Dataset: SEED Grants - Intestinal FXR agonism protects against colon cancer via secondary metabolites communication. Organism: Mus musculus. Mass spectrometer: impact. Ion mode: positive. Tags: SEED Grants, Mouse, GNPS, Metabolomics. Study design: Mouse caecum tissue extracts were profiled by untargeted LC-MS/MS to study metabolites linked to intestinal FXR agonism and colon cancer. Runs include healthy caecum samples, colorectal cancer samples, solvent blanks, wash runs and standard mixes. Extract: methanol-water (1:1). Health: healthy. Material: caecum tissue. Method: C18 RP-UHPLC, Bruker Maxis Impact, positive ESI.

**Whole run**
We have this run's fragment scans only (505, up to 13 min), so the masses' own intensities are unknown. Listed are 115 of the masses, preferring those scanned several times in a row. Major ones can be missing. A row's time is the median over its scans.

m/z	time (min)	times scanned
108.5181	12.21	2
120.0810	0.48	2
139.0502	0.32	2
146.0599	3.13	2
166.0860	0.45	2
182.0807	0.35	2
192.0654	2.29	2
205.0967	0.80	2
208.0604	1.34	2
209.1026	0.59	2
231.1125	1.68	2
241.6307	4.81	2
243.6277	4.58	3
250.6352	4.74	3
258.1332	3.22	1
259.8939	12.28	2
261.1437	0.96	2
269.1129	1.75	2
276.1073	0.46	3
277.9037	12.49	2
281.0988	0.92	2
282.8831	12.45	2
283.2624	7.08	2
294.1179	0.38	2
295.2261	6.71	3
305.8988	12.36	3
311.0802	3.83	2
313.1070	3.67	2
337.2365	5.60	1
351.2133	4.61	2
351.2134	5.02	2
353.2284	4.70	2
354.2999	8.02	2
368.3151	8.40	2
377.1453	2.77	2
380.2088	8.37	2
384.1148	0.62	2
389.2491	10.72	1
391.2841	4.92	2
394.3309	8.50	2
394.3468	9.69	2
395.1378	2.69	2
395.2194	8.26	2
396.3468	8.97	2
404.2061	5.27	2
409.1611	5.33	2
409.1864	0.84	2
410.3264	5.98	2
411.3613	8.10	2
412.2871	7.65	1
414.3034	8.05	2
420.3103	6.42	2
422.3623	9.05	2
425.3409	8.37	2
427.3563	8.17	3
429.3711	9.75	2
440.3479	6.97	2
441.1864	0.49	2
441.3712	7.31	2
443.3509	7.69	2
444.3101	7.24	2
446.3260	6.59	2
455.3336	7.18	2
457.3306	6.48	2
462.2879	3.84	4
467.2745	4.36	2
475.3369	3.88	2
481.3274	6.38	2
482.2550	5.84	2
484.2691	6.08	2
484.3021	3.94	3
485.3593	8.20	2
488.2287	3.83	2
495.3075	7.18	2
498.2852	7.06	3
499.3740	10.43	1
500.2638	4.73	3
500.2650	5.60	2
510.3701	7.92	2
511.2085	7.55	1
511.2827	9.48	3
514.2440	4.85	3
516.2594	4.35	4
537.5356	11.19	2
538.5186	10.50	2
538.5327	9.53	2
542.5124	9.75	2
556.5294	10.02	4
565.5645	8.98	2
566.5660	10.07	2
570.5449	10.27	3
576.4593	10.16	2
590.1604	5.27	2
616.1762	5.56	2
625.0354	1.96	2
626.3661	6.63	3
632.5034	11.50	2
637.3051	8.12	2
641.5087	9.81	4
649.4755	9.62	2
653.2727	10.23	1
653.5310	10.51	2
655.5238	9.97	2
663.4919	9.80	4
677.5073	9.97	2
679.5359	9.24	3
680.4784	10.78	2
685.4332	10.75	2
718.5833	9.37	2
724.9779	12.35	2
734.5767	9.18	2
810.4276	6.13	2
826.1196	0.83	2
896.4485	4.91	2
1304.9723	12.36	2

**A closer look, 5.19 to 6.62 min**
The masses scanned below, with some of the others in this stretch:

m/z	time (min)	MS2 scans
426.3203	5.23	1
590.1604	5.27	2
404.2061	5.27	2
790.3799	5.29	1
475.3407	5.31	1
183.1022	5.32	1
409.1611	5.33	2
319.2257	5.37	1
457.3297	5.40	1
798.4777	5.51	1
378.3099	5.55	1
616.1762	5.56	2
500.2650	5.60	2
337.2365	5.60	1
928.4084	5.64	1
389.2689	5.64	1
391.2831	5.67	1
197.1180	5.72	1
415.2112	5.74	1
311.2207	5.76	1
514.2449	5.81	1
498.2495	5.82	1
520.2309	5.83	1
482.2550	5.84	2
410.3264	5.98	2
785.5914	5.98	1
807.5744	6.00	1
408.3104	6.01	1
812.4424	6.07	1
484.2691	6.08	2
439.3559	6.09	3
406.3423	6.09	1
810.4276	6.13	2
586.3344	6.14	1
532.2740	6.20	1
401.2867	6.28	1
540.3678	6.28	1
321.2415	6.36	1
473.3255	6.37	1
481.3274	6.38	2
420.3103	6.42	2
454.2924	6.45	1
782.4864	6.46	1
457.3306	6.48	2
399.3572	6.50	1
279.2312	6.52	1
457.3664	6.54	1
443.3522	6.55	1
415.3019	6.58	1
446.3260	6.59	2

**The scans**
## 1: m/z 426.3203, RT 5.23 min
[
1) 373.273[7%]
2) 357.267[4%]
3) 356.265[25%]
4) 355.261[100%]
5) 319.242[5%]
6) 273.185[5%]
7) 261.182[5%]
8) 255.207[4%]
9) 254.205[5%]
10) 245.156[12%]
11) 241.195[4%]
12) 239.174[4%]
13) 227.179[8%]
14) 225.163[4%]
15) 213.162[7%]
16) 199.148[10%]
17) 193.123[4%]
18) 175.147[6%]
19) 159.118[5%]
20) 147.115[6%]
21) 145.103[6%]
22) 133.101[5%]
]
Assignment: [M+NH4]+ of C24H40O5; a weak lead is cholic acid, CC(CCC(=O)O)C1CCC2C3C(O)CC4CC(O)CCC4(C)C3CC(O)C12C or something close to it. (p = 0.65). Likely class: Steroids and steroid derivatives. This scan alone may not settle the call.
Structure candidates for C24H40O5 [M+NH4]+, most likely first: Muricholic acid, CC(CCC(=O)O)C1CCC2C3C(O)C(O)C4CC(O)CCC4(C)C3CCC12C, p=0.09; cholic acid, CC(CCC(=O)O)C1CCC2C3C(O)CC4CC(O)CCC4(C)C3CC(O)C12C, p=0.09; CC(C(=O)O)C(C)C1CCC2C3C(O)CC4CC(O)CCC4(C)C3CC(O)C12C, p=0.03; not listed, p=0.79
Peaks: 133.101: C10H13+; 193.123: C12H17O2+; 199.148: C15H19+; 227.179: C17H23+; 355.261: C24H35O2+; 373.273: C24H37O3+ (2 H2O + NH3 lost)

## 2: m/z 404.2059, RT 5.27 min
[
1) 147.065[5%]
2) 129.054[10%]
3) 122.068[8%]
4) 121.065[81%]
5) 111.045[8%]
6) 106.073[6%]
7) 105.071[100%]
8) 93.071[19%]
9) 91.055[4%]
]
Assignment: Ion formula probably C22H30NO6+. This scan alone may not settle the call. (p = 0.74).
Peaks: 91.055: C7H7+; 105.071: C8H9+; 111.045: C6H7O2+; 121.065: C8H9O+; 129.054: C6H9O3+; 147.065: C6H11O4+

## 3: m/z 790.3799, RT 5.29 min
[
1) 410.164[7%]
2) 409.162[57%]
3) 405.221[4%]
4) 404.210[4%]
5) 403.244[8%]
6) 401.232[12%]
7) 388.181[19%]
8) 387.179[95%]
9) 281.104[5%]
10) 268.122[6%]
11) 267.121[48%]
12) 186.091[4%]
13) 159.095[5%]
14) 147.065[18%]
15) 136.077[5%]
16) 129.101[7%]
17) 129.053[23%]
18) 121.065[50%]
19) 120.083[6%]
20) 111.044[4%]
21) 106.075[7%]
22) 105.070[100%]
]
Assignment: Ion formula probably C44H56NO12+. Another ion of the same compound would help confirm this. (p = 0.54).
Peaks: 105.070: C8H9+; 111.044: C6H7O2+; 121.065: C8H9O+; 147.065: C6H11O4+; 387.179: C22H27O6+; 401.232: C24H33O5+

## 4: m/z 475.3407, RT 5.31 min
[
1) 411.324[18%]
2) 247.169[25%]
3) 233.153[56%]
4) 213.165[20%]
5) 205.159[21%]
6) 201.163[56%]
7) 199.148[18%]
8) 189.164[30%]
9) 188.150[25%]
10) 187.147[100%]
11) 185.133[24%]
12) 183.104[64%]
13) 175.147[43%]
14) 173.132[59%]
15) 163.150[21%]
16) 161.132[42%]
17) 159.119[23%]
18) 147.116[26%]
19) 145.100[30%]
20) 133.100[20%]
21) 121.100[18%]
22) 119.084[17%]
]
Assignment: C29H47O5+; most likely C29H46O5 as [M+H]+. No structure assigned. (p = 0.87).
Peaks: 147.116: C11H15+; 161.132: C12H17+; 173.132: C13H17+; 175.147: C13H19+; 187.147: C14H19+; 189.164: C14H21+; 199.148: C15H19+; 201.163: C15H21+; 205.159: C14H21O+; 233.153: C15H21O2+; 247.169: C16H23O2+; 411.324: C28H43O2+ (CH2O2 + H2O lost)

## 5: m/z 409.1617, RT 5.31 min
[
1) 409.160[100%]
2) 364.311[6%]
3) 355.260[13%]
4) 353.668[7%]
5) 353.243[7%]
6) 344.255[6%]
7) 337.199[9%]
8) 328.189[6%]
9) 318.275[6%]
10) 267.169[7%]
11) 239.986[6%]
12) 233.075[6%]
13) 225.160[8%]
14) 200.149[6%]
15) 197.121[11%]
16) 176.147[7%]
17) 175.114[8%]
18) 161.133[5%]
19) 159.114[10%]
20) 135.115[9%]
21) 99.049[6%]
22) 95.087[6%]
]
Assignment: Ion formula probably C22H26NaO6+. This scan alone may not settle the call.

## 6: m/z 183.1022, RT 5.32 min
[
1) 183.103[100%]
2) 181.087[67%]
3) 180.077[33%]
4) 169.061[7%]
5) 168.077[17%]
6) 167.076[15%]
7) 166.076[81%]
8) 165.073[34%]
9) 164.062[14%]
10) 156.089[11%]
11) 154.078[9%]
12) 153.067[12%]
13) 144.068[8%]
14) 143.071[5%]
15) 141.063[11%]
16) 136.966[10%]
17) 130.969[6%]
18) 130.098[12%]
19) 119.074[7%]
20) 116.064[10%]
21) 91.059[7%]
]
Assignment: Mass differences fit NH3 to 166.076. Fragments with one fitting formula: 143.071 C7H11O3+. Formula: undetermined. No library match.

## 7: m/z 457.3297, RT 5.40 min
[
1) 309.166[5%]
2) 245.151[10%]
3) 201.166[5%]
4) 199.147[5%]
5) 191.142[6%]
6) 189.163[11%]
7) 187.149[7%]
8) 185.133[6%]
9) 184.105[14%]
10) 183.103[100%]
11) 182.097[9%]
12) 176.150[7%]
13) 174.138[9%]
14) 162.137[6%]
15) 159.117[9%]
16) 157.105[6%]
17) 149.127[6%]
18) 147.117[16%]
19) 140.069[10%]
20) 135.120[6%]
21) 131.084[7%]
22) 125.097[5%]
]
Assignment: Ion formula probably C29H45O4+.

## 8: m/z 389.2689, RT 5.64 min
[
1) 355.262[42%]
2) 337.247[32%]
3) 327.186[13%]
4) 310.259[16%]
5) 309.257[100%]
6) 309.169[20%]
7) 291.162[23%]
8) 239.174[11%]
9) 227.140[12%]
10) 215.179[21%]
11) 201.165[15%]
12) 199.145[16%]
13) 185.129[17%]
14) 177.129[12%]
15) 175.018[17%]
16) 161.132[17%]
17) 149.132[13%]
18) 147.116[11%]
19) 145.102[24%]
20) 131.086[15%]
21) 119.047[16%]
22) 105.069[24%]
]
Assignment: Ion formula probably C24H37O4+. This scan alone may not settle the call.

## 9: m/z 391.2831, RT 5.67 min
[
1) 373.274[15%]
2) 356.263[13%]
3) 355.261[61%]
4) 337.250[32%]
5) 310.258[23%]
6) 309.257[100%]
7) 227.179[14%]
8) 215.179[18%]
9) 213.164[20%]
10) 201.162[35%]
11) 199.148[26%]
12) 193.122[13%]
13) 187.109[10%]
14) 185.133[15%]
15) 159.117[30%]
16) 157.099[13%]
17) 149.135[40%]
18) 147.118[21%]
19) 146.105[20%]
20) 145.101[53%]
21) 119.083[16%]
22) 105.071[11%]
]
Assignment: [M+H]+ of C24H38O4; best candidate, uncertain: 12-Ketolithocholic acid, CC(CCC(=O)O)C1CCC2C3CCC4CC(O)CCC4(C)C3CC(=O)C12C. (p = 0.54). Likely class: Steroids and steroid derivatives.
Structure candidates for C24H38O4 [M+H]+, most likely first: 12-Ketolithocholic acid, CC(CCC(=O)O)C1CCC2C3CCC4CC(O)CCC4(C)C3CC(=O)C12C, p=0.54; CC(CC(O)C(=O)O)C1CCC2C3CCC4CCCCC4(C)C3CC(=O)C12C, p=0.05; 7beta-Hydroxy-12-oxo-5beta-cholan-24-oic Acid, CC(CCC(=O)O)C1CCC2C3C(O)CC4CCCCC4(C)C3CC(=O)C12C, p=0.04; not listed, p=0.37
Peaks: 145.101: C11H13+; 159.117: C12H15+; 185.133: C14H17+; 193.122: C12H17O2+ (C12H22O2 lost); 199.148: C15H19+ (C9H20O4 lost); 213.164: C16H21+ (C8H18O4 lost); 215.179: C16H23+ (C8H16O4 lost); 227.179: C17H23+ (C7H16O4 lost); 309.257: C23H33+; 355.261: C24H35O2+ (2 H2O lost); 373.274: C24H37O3+ (H2O lost)

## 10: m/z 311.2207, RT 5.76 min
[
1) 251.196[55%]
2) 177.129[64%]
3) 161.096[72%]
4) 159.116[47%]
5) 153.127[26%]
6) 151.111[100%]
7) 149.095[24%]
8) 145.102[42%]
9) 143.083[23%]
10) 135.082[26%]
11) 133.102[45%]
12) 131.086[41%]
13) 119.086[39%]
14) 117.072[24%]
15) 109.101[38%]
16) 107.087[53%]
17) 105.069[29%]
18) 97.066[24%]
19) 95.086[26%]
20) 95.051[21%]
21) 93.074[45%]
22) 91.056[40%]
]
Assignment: Ion formula probably C18H31O4+. This scan alone may not settle the call.

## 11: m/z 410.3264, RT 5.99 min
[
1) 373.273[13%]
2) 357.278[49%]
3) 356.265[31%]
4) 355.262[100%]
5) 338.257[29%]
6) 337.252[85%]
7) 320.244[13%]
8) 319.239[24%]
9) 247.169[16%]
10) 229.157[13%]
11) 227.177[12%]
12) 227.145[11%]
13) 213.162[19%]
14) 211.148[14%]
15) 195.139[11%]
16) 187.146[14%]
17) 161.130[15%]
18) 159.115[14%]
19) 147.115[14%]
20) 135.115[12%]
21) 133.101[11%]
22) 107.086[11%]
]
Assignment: Composition C24H44NO4+; not identified further. This scan alone may not settle the call. Much of the strong signal is not assigned to this ion.

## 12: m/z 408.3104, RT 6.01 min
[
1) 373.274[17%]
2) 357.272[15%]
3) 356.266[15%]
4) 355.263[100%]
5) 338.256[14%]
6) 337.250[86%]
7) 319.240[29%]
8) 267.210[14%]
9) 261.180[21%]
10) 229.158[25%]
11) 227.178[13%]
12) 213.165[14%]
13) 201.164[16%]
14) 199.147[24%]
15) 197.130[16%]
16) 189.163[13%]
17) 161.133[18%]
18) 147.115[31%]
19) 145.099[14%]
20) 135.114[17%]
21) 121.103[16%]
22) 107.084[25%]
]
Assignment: [M+NH4]+ of C24H38O4; a weak lead is 7alpha-hydroxy-3-oxo-5beta-cholan-24-oate, CC(CCC(=O)O)C1CCC2C3C(O)CC4CC(=O)CCC4(C)C3CCC12C or something close to it.

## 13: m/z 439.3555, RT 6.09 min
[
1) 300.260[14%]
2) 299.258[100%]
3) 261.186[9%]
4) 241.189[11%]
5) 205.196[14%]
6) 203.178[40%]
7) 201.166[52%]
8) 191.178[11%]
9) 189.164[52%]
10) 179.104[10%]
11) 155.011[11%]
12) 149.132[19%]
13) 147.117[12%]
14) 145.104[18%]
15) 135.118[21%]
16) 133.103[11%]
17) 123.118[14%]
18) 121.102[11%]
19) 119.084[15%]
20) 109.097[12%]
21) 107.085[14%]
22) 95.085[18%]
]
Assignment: Composition C30H47O2+; not identified further. This scan alone may not settle the call.

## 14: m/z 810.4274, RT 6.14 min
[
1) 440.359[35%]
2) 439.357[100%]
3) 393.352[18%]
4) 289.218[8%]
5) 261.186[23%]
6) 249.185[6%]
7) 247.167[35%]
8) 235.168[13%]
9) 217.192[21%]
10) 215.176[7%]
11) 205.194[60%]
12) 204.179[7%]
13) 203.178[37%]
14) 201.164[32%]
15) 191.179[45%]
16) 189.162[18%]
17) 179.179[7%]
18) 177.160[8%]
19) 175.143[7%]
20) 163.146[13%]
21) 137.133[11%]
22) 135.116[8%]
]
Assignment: Ion formula probably C41H64NO15+. This scan alone may not settle the call. (p = 0.69).
Structure candidates for C41H60O15 [M+NH4]+, most likely first: Betavulgaroside II, CC1(C)CCC2(C(=O)O)CCC3(C)C(=CCC4C5(C)CCC(OC6OC(C(=O)O)C7OC(O)(C(=O)O)C(OCC(=O)O)OC7C6O)C(C)(C)C5CCC43C)C2C1, p=0.22; C=C1CCC2(C(=O)O)CCC3(C)C(=CCC4C5(C)CCC(OC6OC(C(=O)O)C(O)C(O)C6OC6OC(C(=O)O)C(O)C(O)C6O)C(C)(C)C5CCC43C)C2C1 (in silico), p=0.03; not listed, p=0.75
Peaks: 135.116: C10H15+; 137.133: C10H17+; 179.179: C13H23+; 191.179: C14H23+; 201.164: C15H21+; 205.194: C15H25+; 249.185: C16H25O2+; 261.186: C17H25O2+; 393.352: C29H45+; 439.357: C30H47O2+

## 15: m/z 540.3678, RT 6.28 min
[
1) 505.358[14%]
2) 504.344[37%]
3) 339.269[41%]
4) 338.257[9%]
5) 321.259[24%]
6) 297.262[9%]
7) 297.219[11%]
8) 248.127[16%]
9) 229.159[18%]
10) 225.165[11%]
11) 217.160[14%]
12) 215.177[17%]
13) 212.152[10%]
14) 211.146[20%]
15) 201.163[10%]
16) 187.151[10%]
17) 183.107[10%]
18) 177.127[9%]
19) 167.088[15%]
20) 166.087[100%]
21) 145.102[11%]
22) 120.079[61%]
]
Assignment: Composition C33H50NO5+; not identified further. This scan alone may not settle the call.

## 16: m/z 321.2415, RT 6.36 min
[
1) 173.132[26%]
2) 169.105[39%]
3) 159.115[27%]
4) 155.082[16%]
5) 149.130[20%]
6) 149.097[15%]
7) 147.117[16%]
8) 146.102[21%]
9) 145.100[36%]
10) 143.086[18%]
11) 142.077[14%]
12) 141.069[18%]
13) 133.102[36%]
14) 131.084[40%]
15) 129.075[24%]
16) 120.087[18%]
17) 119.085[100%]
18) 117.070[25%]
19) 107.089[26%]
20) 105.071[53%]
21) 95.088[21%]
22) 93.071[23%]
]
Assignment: Composition C20H33O3+; not identified further.

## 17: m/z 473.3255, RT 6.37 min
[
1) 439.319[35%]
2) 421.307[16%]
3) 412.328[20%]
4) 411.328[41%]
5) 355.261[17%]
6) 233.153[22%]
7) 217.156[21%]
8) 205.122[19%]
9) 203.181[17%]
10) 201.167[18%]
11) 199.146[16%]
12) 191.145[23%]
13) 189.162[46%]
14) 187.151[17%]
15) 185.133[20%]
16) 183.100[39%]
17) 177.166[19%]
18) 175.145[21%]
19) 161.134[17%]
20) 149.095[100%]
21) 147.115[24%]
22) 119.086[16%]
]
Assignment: Ion formula probably C29H45O5+. This scan alone may not settle the call.

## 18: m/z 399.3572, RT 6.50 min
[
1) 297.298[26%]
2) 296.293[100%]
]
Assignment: Likely pendecamaine, CCCCCCCCCCCCCCCC(=O)NCCC[N+](C)(C)CC(=O)[O-] or a close isomer (C23H46N2O3, [M+H]+). This scan alone may not settle the call. (p = 0.76).
Peaks: 296.293: C19H38NO+ (C4H9NO2 lost)

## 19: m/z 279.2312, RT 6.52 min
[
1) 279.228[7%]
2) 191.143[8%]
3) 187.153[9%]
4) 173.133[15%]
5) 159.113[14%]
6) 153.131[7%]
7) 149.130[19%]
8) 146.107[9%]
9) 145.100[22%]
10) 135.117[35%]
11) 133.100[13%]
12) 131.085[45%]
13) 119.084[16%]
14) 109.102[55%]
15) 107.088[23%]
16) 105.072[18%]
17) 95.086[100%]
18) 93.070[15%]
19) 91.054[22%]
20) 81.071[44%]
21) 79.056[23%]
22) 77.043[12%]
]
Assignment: Composition C18H31O2+; not identified further. This scan alone may not settle the call. (p = 0.98).
Peaks: 91.054: C7H7+ (C11H24O2 lost); 93.070: C7H9+ (C11H22O2 lost); 95.086: C7H11+ (C11H20O2 lost); 109.102: C8H13+ (C10H18O2 lost); 131.085: C10H11+; 133.100: C10H13+ (C8H18O2 lost); 135.117: C10H15+ (C8H16O2 lost); 145.100: C11H13+; 191.143: C13H19O+ (C5H12O lost); 279.228: C18H31O2+ (precursor)

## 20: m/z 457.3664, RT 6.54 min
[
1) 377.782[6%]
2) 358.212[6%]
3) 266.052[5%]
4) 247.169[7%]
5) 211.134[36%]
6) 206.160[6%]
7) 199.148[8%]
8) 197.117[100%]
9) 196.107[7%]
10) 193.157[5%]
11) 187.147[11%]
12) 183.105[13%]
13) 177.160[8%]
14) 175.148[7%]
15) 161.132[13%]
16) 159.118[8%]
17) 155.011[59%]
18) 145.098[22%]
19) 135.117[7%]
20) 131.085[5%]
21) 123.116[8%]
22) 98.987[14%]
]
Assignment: Composition C30H49O3+; not identified further.

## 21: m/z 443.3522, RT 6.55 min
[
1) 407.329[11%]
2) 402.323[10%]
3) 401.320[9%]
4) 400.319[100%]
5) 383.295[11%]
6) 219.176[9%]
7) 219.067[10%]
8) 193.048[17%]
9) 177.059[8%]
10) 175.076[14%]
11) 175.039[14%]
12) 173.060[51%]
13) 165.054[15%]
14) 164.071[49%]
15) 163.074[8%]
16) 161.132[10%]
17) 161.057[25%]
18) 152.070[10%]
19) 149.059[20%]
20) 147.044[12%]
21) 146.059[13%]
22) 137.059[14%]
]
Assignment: Ion formula probably C29H47O3+. This scan alone may not settle the call. Much of the strong signal is not assigned to this ion.

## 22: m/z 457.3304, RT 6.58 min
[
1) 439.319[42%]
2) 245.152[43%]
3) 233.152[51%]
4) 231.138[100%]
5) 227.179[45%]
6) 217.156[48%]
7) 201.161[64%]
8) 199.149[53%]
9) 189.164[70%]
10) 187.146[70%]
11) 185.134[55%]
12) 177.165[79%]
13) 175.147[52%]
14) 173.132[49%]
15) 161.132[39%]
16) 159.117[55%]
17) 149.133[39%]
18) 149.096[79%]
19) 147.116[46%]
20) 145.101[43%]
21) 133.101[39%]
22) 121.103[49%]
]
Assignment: C29H45O4+; most likely C29H44O4 as [M+H]+. No structure assigned. (p = 0.83).
Structure candidates for C29H44O4 [M+H]+, most likely first: 30-Norhederagenin, C=C1CCC2(C(=O)O)CCC3(C)C(=CCC4C5(C)CCC(O)C(C)(CO)C5CCC43C)C2C1, p=0.11; CC(C)=CCCC1=C2C(CC3(C)C2CC(O)C2C4(C)CCC(O)C(C)C4CCC23C)OC1=O, p=0.04; not listed, p=0.85
Peaks: 133.101: C10H13+; 145.101: C11H13+; 147.116: C11H15+; 149.096: C10H13O+; 149.133: C11H17+; 159.117: C12H15+; 161.132: C12H17+; 173.132: C13H17+; 175.147: C13H19+; 189.164: C14H21+; 227.179: C17H23+; 231.138: C15H19O2+; 245.152: C16H21O2+; 439.319: C29H43O3+ (H2O lost)

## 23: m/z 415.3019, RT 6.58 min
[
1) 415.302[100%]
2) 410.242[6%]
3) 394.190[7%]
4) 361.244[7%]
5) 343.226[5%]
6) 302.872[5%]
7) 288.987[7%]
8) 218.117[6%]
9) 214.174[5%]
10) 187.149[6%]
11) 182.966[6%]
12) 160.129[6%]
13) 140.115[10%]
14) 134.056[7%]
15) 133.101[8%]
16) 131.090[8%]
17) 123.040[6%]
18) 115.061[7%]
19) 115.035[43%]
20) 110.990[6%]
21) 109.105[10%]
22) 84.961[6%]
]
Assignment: Composition C21H44NaO6+; not identified further. This scan alone may not settle the call.

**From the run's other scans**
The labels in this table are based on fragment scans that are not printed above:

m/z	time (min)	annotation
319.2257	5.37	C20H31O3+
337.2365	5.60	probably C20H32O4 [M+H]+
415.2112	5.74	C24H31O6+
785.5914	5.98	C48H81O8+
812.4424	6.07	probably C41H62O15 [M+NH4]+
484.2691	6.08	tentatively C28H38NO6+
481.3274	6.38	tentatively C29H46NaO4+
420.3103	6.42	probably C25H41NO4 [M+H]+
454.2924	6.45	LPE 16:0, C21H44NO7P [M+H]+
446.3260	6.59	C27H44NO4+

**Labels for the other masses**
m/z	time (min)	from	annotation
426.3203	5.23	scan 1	tentatively cholic acid or an isomer, C24H40O5 [M+NH4]+
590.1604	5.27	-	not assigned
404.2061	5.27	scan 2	tentatively C22H30NO6+
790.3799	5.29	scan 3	tentatively C44H56NO12+
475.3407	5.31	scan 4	probably C29H46O5 [M+H]+
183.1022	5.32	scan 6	not assigned
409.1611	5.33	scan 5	tentatively C22H26NaO6+
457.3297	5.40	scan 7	tentatively C29H45O4+
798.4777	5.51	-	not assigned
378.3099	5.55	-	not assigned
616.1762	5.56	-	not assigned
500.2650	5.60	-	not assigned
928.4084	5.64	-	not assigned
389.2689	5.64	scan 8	tentatively C24H37O4+
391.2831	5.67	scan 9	tentatively 12-Ketolithocholic acid, C24H38O4 [M+H]+
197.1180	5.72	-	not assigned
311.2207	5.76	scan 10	tentatively C18H31O4+
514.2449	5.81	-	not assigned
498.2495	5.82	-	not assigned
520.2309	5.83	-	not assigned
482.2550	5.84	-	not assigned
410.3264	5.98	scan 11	probably C24H44NO4+ (the spectrum may be mixed)
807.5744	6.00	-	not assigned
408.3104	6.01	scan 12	tentatively 7alpha-hydroxy-3-oxo-5beta-cholan-24-oate or an isomer, C24H38O4 [M+NH4]+
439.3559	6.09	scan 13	probably C30H47O2+
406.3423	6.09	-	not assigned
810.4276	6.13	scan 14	tentatively C41H64NO15+
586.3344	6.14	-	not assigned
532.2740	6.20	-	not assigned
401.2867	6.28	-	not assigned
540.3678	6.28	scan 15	probably C33H50NO5+
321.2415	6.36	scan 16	probably C20H33O3+
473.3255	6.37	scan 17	tentatively C29H45O5+
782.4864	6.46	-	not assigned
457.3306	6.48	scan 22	probably C29H44O4 [M+H]+
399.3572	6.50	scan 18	likely pendecamaine or an isomer, C23H46N2O3 [M+H]+, usually a lab contaminant
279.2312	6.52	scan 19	probably C18H31O2+
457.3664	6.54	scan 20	probably C30H49O3+
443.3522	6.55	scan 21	tentatively C29H47O3+ (the spectrum may be mixed)
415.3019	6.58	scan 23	probably C21H44NaO6+